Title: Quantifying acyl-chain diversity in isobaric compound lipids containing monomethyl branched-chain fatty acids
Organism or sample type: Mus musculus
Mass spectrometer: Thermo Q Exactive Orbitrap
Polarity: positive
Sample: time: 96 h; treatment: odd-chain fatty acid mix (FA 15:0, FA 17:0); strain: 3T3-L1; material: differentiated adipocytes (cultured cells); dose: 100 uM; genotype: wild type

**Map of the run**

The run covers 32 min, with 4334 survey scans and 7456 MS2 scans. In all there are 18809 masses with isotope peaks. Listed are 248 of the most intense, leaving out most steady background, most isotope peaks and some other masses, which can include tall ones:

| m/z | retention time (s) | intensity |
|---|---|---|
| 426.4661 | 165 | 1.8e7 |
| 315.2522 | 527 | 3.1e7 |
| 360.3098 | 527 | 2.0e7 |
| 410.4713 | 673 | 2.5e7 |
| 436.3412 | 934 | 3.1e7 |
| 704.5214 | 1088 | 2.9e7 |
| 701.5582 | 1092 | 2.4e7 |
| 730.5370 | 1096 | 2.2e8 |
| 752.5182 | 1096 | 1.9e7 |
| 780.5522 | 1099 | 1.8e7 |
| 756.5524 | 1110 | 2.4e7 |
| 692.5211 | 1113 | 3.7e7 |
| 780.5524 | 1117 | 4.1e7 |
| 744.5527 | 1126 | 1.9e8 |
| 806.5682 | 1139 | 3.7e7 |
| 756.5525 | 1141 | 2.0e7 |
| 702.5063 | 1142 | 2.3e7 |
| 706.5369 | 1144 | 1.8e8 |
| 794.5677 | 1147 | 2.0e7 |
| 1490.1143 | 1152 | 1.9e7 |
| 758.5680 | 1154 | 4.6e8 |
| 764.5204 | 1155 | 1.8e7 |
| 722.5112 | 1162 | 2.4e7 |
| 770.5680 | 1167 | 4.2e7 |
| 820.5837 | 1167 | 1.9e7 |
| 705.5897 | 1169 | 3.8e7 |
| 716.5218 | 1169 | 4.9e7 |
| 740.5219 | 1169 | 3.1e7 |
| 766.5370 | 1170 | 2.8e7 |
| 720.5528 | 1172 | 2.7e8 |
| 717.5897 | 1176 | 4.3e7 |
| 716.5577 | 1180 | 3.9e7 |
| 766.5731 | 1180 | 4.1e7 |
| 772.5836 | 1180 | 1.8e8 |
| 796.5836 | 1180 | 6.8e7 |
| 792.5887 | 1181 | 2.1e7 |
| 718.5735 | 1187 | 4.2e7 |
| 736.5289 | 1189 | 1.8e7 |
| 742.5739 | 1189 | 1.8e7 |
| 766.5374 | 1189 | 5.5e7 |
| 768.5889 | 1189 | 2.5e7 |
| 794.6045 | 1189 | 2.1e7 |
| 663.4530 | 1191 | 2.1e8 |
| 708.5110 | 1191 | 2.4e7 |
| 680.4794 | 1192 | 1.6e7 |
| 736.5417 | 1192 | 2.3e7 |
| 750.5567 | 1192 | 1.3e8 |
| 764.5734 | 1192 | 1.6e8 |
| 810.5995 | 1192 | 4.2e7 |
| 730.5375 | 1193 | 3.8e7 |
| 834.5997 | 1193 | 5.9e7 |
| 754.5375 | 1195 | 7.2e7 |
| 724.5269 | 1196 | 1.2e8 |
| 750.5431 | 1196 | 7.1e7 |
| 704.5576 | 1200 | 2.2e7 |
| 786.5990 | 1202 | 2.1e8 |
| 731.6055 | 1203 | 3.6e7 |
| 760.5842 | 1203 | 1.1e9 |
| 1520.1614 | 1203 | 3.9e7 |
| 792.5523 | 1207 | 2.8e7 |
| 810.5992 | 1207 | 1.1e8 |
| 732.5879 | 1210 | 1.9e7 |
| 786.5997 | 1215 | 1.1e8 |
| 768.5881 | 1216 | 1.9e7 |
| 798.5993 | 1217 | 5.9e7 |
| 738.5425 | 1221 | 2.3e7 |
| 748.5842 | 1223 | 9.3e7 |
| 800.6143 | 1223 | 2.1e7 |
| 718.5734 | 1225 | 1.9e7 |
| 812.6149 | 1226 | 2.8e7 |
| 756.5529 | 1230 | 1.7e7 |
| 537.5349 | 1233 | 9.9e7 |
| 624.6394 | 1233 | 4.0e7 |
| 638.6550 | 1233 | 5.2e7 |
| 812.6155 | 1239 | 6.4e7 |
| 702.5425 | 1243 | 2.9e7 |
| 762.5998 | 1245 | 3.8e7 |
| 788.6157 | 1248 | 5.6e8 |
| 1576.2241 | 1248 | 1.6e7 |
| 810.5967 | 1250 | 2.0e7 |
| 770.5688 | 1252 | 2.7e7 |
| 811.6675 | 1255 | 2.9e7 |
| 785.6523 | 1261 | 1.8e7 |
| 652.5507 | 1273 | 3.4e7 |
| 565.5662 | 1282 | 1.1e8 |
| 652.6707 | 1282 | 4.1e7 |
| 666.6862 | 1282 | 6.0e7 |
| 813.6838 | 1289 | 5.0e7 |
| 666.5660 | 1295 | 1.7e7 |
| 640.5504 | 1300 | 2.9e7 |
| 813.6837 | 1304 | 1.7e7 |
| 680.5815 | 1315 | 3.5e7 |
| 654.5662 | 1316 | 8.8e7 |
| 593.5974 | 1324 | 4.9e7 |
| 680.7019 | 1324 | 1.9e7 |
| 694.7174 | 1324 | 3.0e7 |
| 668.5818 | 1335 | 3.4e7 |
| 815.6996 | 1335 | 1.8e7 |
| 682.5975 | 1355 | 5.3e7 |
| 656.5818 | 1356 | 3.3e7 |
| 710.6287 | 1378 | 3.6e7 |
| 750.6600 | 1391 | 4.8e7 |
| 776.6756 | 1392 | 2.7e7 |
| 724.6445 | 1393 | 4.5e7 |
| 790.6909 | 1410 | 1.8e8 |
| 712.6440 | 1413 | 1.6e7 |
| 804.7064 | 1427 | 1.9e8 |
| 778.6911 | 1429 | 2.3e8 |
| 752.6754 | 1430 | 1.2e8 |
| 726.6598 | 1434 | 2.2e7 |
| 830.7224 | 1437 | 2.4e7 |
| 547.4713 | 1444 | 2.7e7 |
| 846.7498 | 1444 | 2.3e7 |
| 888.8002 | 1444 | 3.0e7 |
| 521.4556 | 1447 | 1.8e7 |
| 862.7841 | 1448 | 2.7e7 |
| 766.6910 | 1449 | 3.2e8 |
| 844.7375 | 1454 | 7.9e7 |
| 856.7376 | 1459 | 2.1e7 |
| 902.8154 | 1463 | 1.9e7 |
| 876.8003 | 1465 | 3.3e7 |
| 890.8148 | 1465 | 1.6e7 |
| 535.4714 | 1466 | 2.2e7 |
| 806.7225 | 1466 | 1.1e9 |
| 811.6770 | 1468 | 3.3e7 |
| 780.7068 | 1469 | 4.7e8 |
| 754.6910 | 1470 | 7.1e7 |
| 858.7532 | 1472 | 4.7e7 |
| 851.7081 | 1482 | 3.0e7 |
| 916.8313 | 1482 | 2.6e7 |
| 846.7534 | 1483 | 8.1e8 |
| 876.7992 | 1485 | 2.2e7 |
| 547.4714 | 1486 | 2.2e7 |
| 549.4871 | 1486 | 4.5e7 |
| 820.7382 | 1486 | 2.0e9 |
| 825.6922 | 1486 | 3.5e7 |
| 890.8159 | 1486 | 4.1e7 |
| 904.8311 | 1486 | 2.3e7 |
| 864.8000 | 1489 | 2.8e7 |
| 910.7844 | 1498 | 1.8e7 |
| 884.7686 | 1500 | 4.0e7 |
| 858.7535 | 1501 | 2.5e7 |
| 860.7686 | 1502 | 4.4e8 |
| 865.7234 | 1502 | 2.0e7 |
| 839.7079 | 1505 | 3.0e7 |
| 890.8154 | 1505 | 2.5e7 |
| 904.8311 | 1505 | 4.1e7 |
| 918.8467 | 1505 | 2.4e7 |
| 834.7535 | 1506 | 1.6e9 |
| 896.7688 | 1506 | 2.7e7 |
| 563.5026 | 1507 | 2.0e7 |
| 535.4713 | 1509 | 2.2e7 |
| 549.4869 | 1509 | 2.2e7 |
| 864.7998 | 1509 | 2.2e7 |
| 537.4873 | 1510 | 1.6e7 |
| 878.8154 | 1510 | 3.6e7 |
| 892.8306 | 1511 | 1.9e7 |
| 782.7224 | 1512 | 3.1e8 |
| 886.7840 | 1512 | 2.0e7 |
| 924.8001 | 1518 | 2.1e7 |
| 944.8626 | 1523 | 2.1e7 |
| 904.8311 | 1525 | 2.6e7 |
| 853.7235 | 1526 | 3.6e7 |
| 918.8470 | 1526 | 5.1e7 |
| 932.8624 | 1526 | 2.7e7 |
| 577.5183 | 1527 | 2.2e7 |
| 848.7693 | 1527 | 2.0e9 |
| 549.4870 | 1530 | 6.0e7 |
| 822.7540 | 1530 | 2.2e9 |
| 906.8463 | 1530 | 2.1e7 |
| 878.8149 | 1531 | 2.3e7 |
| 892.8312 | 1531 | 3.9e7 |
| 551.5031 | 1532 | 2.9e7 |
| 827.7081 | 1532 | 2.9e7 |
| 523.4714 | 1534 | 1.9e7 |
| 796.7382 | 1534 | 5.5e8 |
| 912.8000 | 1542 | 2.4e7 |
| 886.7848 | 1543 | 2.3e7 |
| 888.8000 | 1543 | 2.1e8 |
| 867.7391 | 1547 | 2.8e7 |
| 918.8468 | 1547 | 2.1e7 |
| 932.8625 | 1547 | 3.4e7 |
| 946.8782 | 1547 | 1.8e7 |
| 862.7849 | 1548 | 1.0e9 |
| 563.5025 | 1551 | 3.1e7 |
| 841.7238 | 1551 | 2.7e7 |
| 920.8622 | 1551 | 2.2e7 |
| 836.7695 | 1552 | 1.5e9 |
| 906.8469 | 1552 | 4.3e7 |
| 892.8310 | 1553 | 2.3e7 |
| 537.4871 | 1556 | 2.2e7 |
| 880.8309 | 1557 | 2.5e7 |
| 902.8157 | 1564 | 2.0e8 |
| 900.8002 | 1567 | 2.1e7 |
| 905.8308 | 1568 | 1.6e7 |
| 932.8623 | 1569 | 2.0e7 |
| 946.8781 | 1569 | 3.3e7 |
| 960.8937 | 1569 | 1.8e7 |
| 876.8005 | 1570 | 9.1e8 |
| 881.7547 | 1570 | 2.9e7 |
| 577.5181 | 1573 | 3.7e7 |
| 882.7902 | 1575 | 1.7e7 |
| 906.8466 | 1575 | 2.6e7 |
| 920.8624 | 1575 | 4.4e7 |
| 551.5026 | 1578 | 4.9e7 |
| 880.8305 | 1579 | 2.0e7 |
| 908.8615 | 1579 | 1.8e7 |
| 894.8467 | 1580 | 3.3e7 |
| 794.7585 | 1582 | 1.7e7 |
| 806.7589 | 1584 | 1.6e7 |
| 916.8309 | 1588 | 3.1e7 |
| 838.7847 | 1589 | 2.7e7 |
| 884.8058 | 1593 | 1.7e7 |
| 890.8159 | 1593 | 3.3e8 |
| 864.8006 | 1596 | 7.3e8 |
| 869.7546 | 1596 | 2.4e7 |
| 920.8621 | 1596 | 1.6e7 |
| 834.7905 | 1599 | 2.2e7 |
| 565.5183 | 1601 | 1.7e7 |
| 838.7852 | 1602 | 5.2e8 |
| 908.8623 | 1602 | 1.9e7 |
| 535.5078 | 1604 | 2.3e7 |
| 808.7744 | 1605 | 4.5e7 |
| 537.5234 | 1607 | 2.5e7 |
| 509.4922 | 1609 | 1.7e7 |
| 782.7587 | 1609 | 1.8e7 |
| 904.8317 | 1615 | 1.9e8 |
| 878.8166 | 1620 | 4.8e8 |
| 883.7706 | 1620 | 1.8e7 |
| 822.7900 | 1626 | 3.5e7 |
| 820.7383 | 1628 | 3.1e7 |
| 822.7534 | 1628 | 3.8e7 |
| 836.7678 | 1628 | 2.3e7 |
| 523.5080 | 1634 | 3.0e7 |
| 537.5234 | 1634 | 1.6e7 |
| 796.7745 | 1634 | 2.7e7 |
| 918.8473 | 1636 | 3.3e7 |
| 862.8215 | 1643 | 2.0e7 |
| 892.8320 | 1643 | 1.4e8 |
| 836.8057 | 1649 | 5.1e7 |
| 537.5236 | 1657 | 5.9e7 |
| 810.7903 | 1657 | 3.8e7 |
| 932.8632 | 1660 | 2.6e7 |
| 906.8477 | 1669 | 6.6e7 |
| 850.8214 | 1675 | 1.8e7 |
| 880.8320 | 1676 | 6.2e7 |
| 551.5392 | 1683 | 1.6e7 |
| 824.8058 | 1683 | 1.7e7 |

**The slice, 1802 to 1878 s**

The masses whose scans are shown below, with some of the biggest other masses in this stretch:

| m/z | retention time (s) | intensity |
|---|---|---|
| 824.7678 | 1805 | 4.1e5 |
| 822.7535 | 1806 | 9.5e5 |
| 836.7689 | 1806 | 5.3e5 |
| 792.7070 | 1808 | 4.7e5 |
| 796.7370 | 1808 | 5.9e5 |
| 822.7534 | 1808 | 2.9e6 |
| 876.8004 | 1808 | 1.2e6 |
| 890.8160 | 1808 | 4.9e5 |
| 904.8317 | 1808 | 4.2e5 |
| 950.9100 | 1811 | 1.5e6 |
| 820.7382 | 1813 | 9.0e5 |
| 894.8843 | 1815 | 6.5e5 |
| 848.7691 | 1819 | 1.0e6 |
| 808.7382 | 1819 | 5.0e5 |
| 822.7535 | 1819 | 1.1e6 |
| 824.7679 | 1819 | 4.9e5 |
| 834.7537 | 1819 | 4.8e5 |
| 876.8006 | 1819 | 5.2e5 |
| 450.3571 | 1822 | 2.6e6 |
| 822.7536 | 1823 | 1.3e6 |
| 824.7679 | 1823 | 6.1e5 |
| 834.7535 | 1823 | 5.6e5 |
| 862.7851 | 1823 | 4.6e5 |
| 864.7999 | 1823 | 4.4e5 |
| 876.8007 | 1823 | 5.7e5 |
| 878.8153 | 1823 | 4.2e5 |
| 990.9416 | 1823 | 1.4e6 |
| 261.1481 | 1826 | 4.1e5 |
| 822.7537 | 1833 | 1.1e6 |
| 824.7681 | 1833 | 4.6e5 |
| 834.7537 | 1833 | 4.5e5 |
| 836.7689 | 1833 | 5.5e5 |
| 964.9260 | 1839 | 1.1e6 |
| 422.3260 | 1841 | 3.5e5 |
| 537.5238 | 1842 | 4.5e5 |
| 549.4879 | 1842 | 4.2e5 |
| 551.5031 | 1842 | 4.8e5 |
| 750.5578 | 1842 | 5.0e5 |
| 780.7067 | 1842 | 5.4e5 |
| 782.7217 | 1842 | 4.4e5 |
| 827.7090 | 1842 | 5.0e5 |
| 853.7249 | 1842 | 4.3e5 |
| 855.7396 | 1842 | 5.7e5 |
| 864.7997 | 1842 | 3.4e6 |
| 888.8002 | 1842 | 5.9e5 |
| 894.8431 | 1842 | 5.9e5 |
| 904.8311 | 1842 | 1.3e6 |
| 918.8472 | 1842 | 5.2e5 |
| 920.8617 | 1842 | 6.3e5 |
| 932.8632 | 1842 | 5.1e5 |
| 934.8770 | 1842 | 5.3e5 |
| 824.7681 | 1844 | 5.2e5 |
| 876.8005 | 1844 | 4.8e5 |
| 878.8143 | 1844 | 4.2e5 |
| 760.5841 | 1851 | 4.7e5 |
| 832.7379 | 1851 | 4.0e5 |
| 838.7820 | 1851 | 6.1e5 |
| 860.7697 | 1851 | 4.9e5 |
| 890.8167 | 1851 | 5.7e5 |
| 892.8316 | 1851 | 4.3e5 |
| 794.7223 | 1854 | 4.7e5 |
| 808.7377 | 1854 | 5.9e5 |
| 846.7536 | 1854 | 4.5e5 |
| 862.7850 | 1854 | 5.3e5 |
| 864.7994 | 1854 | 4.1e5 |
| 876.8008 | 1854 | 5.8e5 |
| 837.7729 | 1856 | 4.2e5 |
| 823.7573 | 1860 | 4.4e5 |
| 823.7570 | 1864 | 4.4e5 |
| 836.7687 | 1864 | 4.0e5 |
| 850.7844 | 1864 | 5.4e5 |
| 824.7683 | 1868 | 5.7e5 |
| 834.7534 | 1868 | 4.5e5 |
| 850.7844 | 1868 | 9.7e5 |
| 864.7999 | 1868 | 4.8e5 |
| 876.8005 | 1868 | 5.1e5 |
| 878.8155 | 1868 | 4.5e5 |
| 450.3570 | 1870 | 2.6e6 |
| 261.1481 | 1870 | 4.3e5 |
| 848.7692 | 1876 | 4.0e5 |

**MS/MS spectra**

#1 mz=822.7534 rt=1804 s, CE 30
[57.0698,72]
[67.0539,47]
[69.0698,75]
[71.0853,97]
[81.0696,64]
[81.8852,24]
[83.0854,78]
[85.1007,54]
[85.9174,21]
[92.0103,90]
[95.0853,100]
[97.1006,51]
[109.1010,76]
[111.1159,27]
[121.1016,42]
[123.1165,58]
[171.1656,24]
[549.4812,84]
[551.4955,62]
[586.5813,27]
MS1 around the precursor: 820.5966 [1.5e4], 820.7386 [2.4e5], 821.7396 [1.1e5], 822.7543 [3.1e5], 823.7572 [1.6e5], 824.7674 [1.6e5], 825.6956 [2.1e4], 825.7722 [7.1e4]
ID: Best ion formula, uncertain: C51H100NO6+.
Annotated peaks: m/z 123.1165 C9H15+; m/z 121.1016 C9H13+; m/z 111.1159 C8H15+; m/z 109.1010 C8H13+; m/z 97.1006 C7H13+; m/z 95.0853 C7H11+; m/z 85.1007 C6H13+; m/z 83.0854 C6H11+; m/z 81.0696 C6H9+; m/z 71.0853 C5H11+; m/z 69.0698 C5H9+; m/z 67.0539 C5H7+; m/z 57.0698 C4H9+

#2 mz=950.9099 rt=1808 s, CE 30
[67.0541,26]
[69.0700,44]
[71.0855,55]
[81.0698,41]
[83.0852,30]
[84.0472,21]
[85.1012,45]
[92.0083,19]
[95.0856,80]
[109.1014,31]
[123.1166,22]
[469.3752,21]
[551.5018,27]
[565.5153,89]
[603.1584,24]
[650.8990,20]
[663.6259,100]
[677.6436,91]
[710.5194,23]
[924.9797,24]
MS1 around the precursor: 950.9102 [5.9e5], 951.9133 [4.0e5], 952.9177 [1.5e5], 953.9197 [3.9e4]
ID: The ion is C60H120NO6+. (p = 1.00). Class: Glycerolipids.
Annotated peaks: m/z 677.6436 C44H85O4+; m/z 663.6259 C43H83O4+; m/z 551.5018 C35H67O4+; m/z 123.1166 C9H15+; m/z 109.1014 C8H13+; m/z 95.0856 C7H11+; m/z 85.1012 C6H13+; m/z 83.0852 C6H11+; m/z 81.0698 C6H9+; m/z 71.0855 C5H11+; m/z 69.0700 C5H9+; m/z 67.0541 C5H7+

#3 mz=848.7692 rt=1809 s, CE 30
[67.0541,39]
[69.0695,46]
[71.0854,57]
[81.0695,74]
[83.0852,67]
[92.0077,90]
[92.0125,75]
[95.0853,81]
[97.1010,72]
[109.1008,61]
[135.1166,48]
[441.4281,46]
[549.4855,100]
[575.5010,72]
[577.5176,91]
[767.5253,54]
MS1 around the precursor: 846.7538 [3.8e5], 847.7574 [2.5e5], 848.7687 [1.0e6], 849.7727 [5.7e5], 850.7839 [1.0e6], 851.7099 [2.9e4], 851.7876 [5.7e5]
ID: The ion is C53H102NO6+. (p = 1.00). Class: Glycerolipids.
Annotated peaks: m/z 577.5176 C37H69O4+; m/z 575.5010 C37H67O4+; m/z 549.4855 C35H65O4+; m/z 441.4281 C28H57O3+; m/z 135.1166 C10H15+; m/z 109.1008 C8H13+; m/z 97.1010 C7H13+; m/z 95.0853 C7H11+; m/z 83.0852 C6H11+; m/z 81.0695 C6H9+; m/z 71.0854 C5H11+; m/z 69.0695 C5H9+; m/z 67.0541 C5H7+

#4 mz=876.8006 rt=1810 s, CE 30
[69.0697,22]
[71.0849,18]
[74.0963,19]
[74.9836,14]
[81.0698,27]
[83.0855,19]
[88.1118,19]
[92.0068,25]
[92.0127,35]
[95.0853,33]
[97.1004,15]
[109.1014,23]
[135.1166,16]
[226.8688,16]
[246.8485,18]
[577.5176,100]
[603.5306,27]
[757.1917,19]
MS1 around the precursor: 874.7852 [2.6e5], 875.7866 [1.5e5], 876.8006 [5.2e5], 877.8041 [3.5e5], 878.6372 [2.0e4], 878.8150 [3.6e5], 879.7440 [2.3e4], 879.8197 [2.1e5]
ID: The ion is C55H106NO6+. (p = 1.00). Class: Glycerolipids.
Annotated peaks: m/z 577.5176 C37H69O4+; m/z 135.1166 C10H15+; m/z 109.1014 C8H13+; m/z 97.1004 C7H13+; m/z 95.0853 C7H11+; m/z 83.0855 C6H11+; m/z 81.0698 C6H9+; m/z 71.0849 C5H11+; m/z 69.0697 C5H9+

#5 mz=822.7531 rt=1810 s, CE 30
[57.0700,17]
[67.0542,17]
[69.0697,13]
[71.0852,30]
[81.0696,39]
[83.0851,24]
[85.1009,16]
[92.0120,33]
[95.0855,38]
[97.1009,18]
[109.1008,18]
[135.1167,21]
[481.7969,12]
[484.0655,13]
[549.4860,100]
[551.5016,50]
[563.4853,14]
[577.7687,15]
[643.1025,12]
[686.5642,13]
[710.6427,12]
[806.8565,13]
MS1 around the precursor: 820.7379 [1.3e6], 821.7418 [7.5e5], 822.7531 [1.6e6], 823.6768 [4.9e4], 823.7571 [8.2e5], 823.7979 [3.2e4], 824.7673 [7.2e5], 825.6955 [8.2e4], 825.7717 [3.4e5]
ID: Lipid: TG 48:1 (C51H96O6, [M+NH4]+). Only the total of carbons and double bonds is known.
Annotated peaks: m/z 551.5016 C35H67O4+; m/z 549.4860 C35H65O4+; m/z 135.1167 C10H15+; m/z 109.1008 C8H13+; m/z 97.1009 C7H13+; m/z 95.0855 C7H11+; m/z 85.1009 C6H13+; m/z 83.0851 C6H11+; m/z 81.0696 C6H9+; m/z 71.0852 C5H11+; m/z 69.0697 C5H9+; m/z 67.0542 C5H7+; m/z 57.0700 C4H9+

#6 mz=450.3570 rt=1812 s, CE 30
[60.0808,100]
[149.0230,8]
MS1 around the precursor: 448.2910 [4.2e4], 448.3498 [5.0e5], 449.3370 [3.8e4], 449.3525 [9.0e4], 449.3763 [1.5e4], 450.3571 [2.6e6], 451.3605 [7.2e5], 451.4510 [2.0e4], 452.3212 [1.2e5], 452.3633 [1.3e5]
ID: The ion is C27H48NO4+. (p = 0.97).
Annotated peaks: m/z 149.0230 C8H5O3+; m/z 60.0808 C3H10N+

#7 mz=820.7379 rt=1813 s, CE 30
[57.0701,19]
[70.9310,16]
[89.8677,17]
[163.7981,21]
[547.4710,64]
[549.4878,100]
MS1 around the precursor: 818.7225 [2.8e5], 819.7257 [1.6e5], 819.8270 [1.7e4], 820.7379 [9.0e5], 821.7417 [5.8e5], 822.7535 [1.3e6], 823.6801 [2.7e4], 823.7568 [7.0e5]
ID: triacylglycerol; TG 48:2; C51H94O6; [M+NH4]+. Sum composition; the individual chains are not resolved.
Annotated peaks: m/z 549.4878 C35H65O4+; m/z 547.4710 C35H63O4+; m/z 57.0701 C4H9+

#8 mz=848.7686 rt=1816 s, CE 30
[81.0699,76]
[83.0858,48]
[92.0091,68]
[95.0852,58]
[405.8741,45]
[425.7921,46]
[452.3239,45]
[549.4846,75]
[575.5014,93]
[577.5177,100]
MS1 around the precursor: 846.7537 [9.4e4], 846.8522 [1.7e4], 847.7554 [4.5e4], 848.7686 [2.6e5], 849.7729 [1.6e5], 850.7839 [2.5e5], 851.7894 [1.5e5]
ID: [M+NH4]+ of TG 50:2, C53H98O6 (rule-based lipid annotation).
Annotated peaks: m/z 577.5177 C37H69O4+; m/z 575.5014 C37H67O4+; m/z 549.4846 C35H65O4+; m/z 95.0852 C7H11+; m/z 83.0858 C6H11+; m/z 81.0699 C6H9+

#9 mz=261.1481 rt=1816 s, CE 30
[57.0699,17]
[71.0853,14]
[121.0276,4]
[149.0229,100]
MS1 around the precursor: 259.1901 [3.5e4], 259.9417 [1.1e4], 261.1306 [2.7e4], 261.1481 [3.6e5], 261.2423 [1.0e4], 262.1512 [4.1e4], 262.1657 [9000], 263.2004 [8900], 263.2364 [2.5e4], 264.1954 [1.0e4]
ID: The ion is C16H21O3+. (p = 1.00). Class: Benzene and substituted derivatives.
Annotated peaks: m/z 149.0229 C8H5O3+; m/z 121.0276 C7H5O2+; m/z 71.0853 C5H11+; m/z 57.0699 C4H9+

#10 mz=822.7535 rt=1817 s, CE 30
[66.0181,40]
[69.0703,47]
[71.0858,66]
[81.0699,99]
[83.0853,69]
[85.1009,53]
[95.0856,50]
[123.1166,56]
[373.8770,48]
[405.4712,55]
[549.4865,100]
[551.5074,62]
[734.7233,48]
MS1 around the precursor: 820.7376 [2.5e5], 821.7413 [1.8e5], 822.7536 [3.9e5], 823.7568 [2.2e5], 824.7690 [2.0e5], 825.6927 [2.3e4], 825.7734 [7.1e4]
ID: Ion C51H100NO6+, likely [M+NH4]+ of C51H96O6; structure open. (p = 1.00). Class: Glycerolipids.
Annotated peaks: m/z 549.4865 C35H65O4+; m/z 123.1166 C9H15+; m/z 95.0856 C7H11+; m/z 85.1009 C6H13+; m/z 83.0853 C6H11+; m/z 81.0699 C6H9+; m/z 71.0858 C5H11+; m/z 69.0703 C5H9+

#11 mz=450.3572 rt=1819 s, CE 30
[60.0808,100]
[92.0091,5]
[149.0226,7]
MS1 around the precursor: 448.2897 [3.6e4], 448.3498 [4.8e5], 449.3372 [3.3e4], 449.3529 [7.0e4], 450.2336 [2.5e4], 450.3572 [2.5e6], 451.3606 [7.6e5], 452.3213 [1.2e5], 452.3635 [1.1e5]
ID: The ion is C27H48NO4+. (p = 0.97).
Annotated peaks: m/z 149.0226 C8H5O3+; m/z 60.0808 C3H10N+

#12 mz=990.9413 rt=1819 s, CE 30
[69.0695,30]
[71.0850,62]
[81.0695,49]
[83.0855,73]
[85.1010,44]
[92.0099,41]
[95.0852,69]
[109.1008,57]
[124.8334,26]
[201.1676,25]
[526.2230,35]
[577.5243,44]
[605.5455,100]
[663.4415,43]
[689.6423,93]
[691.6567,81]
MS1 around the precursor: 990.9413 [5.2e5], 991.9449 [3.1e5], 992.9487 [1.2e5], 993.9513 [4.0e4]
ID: triacylglycerol; TG 60:1; C63H120O6; [M+NH4]+. Only the total of carbons and double bonds is known.
Annotated peaks: m/z 691.6567 C45H87O4+; m/z 689.6423 C45H85O4+; m/z 109.1008 C8H13+; m/z 95.0852 C7H11+; m/z 85.1010 C6H13+; m/z 83.0855 C6H11+; m/z 81.0695 C6H9+; m/z 71.0850 C5H11+; m/z 69.0695 C5H9+

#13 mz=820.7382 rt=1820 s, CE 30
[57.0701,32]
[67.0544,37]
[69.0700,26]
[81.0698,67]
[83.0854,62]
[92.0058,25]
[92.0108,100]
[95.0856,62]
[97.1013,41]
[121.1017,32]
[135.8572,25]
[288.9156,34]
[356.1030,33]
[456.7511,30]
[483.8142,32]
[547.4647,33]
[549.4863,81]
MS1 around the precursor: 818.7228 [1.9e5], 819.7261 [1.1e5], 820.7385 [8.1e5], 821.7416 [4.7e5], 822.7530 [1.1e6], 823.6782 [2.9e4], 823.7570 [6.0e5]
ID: Ion C51H98NO6+, likely [M+NH4]+ of C51H94O6; structure open. (p = 1.00). Class: Glycerolipids.
Annotated peaks: m/z 549.4863 C35H65O4+; m/z 121.1017 C9H13+; m/z 97.1013 C7H13+; m/z 95.0856 C7H11+; m/z 83.0854 C6H11+; m/z 81.0698 C6H9+; m/z 69.0700 C5H9+; m/z 67.0544 C5H7+; m/z 57.0701 C4H9+

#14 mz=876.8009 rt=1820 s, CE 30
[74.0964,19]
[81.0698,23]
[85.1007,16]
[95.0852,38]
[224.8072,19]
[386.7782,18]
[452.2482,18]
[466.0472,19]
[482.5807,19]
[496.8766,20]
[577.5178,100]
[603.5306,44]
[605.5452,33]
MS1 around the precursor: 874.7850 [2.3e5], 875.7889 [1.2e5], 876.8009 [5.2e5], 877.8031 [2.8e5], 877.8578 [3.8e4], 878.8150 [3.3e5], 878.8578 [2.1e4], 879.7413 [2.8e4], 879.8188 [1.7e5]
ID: The ion is C55H106NO6+. (p = 1.00). Class: Glycerolipids.
Annotated peaks: m/z 577.5178 C37H69O4+; m/z 95.0852 C7H11+; m/z 85.1007 C6H13+; m/z 81.0698 C6H9+

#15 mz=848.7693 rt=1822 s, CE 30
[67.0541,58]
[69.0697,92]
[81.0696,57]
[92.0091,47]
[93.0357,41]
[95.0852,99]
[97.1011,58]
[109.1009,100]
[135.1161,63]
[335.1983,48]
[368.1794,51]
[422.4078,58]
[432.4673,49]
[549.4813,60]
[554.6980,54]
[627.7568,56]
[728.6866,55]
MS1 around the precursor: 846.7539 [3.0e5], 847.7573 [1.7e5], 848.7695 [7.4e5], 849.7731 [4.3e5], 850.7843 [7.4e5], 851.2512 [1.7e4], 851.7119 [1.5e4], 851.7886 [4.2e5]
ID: Ion C53H102NO6+, likely [M+NH4]+ of C53H98O6; structure open. (p = 1.00). Class: Glycerolipids.
Annotated peaks: m/z 135.1161 C10H15+; m/z 109.1009 C8H13+; m/z 97.1011 C7H13+; m/z 95.0852 C7H11+; m/z 81.0696 C6H9+; m/z 69.0697 C5H9+; m/z 67.0541 C5H7+

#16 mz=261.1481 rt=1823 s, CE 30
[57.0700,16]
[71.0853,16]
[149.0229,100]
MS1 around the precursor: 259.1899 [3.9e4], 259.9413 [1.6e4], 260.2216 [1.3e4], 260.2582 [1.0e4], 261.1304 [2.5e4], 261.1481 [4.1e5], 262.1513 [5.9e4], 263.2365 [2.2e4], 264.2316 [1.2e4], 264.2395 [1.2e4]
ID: The ion is C16H21O3+. (p = 1.00). Class: Benzene and substituted derivatives.
Annotated peaks: m/z 149.0229 C8H5O3+; m/z 71.0853 C5H11+; m/z 57.0700 C4H9+

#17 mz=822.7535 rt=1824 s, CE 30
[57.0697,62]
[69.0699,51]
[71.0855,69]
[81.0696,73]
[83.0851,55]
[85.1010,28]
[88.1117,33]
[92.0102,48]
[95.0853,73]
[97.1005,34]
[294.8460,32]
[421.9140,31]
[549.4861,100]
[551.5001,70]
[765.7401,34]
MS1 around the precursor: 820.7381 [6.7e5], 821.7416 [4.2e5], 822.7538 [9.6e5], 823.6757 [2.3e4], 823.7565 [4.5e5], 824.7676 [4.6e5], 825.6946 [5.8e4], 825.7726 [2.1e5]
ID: The ion is C51H100NO6+. (p = 1.00). Class: Glycerolipids.
Annotated peaks: m/z 551.5001 C35H67O4+; m/z 549.4861 C35H65O4+; m/z 97.1005 C7H13+; m/z 95.0853 C7H11+; m/z 85.1010 C6H13+; m/z 83.0851 C6H11+; m/z 81.0696 C6H9+; m/z 71.0855 C5H11+; m/z 69.0699 C5H9+; m/z 57.0697 C4H9+

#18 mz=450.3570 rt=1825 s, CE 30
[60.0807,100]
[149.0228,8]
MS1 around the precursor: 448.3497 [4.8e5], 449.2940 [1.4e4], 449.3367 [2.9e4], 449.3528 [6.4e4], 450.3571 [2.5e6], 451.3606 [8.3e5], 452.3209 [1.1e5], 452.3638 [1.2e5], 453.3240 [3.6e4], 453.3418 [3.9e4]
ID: The ion is C27H48NO4+. (p = 0.97).
Annotated peaks: m/z 149.0228 C8H5O3+; m/z 60.0807 C3H10N+

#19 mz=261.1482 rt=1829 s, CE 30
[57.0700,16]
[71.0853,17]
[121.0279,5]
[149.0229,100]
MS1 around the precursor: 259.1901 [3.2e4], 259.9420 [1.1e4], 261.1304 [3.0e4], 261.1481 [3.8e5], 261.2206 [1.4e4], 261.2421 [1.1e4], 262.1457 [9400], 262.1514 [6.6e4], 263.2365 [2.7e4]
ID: The ion is C16H21O3+. (p = 1.00). Class: Benzene and substituted derivatives.
Annotated peaks: m/z 149.0229 C8H5O3+; m/z 121.0279 C7H5O2+; m/z 71.0853 C5H11+; m/z 57.0700 C4H9+

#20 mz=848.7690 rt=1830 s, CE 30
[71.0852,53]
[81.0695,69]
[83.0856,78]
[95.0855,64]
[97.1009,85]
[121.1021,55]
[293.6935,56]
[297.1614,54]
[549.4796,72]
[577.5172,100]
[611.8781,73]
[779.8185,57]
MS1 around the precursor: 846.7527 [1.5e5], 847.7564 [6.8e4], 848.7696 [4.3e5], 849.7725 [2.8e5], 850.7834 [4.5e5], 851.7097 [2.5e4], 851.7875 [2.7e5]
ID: Best ion formula, uncertain: C53H102NO6+.
Annotated peaks: m/z 577.5172 C37H69O4+; m/z 97.1009 C7H13+; m/z 95.0855 C7H11+; m/z 83.0856 C6H11+; m/z 81.0695 C6H9+; m/z 71.0852 C5H11+

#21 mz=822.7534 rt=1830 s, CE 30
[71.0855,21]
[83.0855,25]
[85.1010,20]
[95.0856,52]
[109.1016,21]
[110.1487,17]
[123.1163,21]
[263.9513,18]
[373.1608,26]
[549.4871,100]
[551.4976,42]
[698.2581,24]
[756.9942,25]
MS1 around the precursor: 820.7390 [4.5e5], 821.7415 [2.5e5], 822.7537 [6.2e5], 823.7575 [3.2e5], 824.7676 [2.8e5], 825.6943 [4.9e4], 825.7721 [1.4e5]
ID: Ion C51H100NO6+, likely [M+NH4]+ of C51H96O6; structure open. (p = 1.00). Class: Glycerolipids.
Annotated peaks: m/z 549.4871 C35H65O4+; m/z 123.1163 C9H15+; m/z 109.1016 C8H13+; m/z 95.0856 C7H11+; m/z 85.1010 C6H13+; m/z 83.0855 C6H11+; m/z 71.0855 C5H11+

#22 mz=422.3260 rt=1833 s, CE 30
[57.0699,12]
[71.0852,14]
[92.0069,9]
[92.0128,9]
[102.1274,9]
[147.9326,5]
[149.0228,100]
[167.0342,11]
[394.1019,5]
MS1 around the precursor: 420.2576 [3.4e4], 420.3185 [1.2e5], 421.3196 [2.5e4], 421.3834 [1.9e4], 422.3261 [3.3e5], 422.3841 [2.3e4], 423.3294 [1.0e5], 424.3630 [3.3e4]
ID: Ion C25H44NO4+, likely [M+NH4]+ of C25H40O4; structure open. (p = 0.92). Class: Benzene and substituted derivatives.
Annotated peaks: m/z 167.0342 C8H7O4+; m/z 149.0228 C8H5O3+; m/z 71.0852 C5H11+; m/z 57.0699 C4H9+

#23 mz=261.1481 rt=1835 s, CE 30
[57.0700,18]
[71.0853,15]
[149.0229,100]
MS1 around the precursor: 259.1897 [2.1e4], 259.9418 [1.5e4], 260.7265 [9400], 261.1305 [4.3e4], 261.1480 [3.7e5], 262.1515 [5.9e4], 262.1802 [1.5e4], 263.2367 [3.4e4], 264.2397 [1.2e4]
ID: The ion is C16H21O3+. (p = 1.00). Class: Benzene and substituted derivatives.
Annotated peaks: m/z 149.0229 C8H5O3+; m/z 71.0853 C5H11+; m/z 57.0700 C4H9+

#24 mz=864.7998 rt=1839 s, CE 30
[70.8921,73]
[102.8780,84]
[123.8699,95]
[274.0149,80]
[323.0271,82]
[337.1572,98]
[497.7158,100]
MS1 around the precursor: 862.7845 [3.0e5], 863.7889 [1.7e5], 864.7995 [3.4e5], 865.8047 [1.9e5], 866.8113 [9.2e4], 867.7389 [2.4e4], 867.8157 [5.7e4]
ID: Best ion formula, uncertain: C54H106NO6+. Some main peaks are unassigned, so the spectrum may be mixed.

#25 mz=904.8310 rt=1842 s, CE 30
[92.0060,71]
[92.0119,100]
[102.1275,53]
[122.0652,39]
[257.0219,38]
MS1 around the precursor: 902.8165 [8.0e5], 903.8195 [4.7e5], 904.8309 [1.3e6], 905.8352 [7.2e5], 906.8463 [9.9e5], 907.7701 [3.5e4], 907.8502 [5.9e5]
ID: Best ion formula, uncertain: C57H110NO6+. (p = 0.84)

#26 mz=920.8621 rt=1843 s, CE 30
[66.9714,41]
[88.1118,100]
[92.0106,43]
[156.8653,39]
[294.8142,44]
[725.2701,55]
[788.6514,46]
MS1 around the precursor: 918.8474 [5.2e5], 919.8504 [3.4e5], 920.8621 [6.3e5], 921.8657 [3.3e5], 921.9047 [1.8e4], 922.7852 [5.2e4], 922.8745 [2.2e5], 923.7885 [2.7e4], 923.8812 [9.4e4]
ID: Best ion formula, uncertain: C58H114NO6+. Some main peaks are unassigned, so the spectrum may be mixed.

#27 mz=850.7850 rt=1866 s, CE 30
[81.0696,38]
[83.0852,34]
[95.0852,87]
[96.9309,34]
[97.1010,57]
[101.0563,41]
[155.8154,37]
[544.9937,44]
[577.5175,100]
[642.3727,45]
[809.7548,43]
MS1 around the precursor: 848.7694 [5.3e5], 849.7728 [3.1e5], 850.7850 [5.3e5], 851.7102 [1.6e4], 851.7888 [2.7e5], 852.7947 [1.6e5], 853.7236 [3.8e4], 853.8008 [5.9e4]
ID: The ion is C53H104NO6+. (p = 0.90). Class: Glycerolipids.
Annotated peaks: m/z 809.7548 C51H101O6+ (loss of C2H3N); m/z 577.5175 C37H69O4+; m/z 97.1010 C7H13+; m/z 95.0852 C7H11+; m/z 83.0852 C6H11+; m/z 81.0696 C6H9+

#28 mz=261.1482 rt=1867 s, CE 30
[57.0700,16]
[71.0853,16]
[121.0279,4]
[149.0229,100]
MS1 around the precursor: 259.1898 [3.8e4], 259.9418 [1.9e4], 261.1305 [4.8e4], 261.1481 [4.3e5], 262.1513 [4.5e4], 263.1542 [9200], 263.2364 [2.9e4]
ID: The ion is C16H21O3+. (p = 1.00). Class: Benzene and substituted derivatives.
Annotated peaks: m/z 149.0229 C8H5O3+; m/z 121.0279 C7H5O2+; m/z 71.0853 C5H11+; m/z 57.0700 C4H9+

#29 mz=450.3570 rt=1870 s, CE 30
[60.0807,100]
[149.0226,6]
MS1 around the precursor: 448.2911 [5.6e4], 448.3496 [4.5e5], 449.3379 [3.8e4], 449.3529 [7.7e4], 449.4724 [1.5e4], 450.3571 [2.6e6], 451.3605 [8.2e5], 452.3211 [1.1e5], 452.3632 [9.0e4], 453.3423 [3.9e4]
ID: Best ion formula, uncertain: C27H48NO4+. (p = 0.56).
Annotated peaks: m/z 149.0226 C8H5O3+; m/z 60.0807 C3H10N+

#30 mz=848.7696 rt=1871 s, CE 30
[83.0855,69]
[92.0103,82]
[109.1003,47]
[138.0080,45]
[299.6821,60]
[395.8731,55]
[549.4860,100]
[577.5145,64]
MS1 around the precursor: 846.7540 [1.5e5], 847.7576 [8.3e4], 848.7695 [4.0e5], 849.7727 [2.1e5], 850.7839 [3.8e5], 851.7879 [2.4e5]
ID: Ion C53H102NO6+, likely [M+NH4]+ of C53H98O6; structure open. (p = 0.96). Class: Glycerolipids.
Annotated peaks: m/z 549.4860 C35H65O4+; m/z 109.1003 C8H13+; m/z 83.0855 C6H11+

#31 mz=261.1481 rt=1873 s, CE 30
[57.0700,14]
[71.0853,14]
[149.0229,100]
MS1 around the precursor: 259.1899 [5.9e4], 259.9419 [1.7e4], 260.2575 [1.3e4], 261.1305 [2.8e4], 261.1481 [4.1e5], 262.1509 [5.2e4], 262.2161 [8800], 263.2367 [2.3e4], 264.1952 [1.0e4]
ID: The ion is C16H21O3+. (p = 1.00). Class: Benzene and substituted derivatives.
Annotated peaks: m/z 149.0229 C8H5O3+; m/z 71.0853 C5H11+; m/z 57.0700 C4H9+

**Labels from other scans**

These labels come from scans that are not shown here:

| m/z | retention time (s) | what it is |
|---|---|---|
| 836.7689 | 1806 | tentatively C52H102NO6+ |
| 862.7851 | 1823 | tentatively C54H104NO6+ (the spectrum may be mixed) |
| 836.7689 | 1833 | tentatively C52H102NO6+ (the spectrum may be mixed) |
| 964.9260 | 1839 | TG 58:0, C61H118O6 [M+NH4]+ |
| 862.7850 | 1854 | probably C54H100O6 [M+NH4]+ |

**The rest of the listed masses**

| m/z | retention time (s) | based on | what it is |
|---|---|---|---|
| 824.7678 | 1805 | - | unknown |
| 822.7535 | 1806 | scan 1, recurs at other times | tentatively C51H100NO6+ (perhaps background, or a peak's tail) |
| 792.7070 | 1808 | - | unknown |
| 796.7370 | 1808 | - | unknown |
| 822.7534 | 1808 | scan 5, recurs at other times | TG 48:1, C51H96O6 [M+NH4]+ (perhaps background, or a peak's tail) |
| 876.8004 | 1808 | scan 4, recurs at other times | C55H106NO6+ (perhaps background, or a peak's tail) |
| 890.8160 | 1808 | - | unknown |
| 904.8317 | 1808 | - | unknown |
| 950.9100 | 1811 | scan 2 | C60H120NO6+ |
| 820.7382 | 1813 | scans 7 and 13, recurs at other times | TG 48:2, C51H94O6 [M+NH4]+ (perhaps background, or a peak's tail) |
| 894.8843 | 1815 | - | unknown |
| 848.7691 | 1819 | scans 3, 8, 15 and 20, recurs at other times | TG 50:2, C53H98O6 [M+NH4]+ (perhaps background, or a peak's tail) |
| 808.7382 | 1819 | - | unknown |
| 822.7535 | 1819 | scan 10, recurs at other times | probably C51H96O6 [M+NH4]+ (perhaps background, or a peak's tail) |
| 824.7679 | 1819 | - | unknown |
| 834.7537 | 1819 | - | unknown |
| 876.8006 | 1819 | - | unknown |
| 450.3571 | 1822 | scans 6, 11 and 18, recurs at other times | C27H48NO4+ (perhaps background, or a peak's tail) |
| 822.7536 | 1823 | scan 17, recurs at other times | C51H100NO6+ (perhaps background, or a peak's tail) |
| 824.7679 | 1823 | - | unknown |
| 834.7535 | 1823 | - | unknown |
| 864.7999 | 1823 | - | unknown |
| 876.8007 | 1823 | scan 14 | C55H106NO6+ |
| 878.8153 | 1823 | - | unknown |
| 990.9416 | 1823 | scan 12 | TG 60:1, C63H120O6 [M+NH4]+ |
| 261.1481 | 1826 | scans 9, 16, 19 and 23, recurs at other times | C16H21O3+ (perhaps background, or a peak's tail) |
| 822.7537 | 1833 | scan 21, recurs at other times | probably C51H96O6 [M+NH4]+ (perhaps background, or a peak's tail) |
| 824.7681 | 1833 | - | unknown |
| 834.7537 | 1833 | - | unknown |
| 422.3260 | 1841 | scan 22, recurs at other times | probably C25H40O4 [M+NH4]+ (perhaps background, or a peak's tail) |
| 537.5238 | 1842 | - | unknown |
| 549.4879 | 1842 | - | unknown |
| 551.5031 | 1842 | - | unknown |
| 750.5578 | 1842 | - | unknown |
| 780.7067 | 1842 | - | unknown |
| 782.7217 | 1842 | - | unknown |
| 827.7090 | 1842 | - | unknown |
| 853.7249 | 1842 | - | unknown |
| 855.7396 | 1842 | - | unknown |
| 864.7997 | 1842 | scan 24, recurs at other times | tentatively C54H106NO6+ (the spectrum may be mixed) (perhaps background, or a peak's tail) |
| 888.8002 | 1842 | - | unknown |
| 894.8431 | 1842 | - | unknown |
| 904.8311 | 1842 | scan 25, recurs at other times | tentatively C57H110NO6+ (perhaps background, or a peak's tail) |
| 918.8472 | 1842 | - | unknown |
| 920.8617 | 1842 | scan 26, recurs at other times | tentatively C58H114NO6+ (the spectrum may be mixed) (perhaps background, or a peak's tail) |
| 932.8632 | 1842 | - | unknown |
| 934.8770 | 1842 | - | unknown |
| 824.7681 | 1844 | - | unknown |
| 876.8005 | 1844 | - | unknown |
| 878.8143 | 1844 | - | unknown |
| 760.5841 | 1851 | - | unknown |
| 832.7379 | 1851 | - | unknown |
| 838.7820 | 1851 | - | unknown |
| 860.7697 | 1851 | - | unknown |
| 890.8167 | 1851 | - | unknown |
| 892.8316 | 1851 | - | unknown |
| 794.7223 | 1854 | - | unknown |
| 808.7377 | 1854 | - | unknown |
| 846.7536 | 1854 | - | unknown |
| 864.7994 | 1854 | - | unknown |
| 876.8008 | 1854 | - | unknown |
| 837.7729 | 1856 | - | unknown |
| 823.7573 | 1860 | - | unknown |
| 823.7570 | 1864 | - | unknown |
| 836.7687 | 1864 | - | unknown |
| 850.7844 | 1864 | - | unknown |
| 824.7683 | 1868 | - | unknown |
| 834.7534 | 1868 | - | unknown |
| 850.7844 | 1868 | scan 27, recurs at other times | C53H104NO6+ (perhaps background, or a peak's tail) |
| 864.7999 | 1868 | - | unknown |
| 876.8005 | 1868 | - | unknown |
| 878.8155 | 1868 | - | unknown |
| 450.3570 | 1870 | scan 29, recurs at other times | tentatively C27H48NO4+ (perhaps background, or a peak's tail) |
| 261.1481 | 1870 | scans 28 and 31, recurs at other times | C16H21O3+ (perhaps background, or a peak's tail) |
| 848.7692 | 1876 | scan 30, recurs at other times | probably C53H98O6 [M+NH4]+ (perhaps background, or a peak's tail) |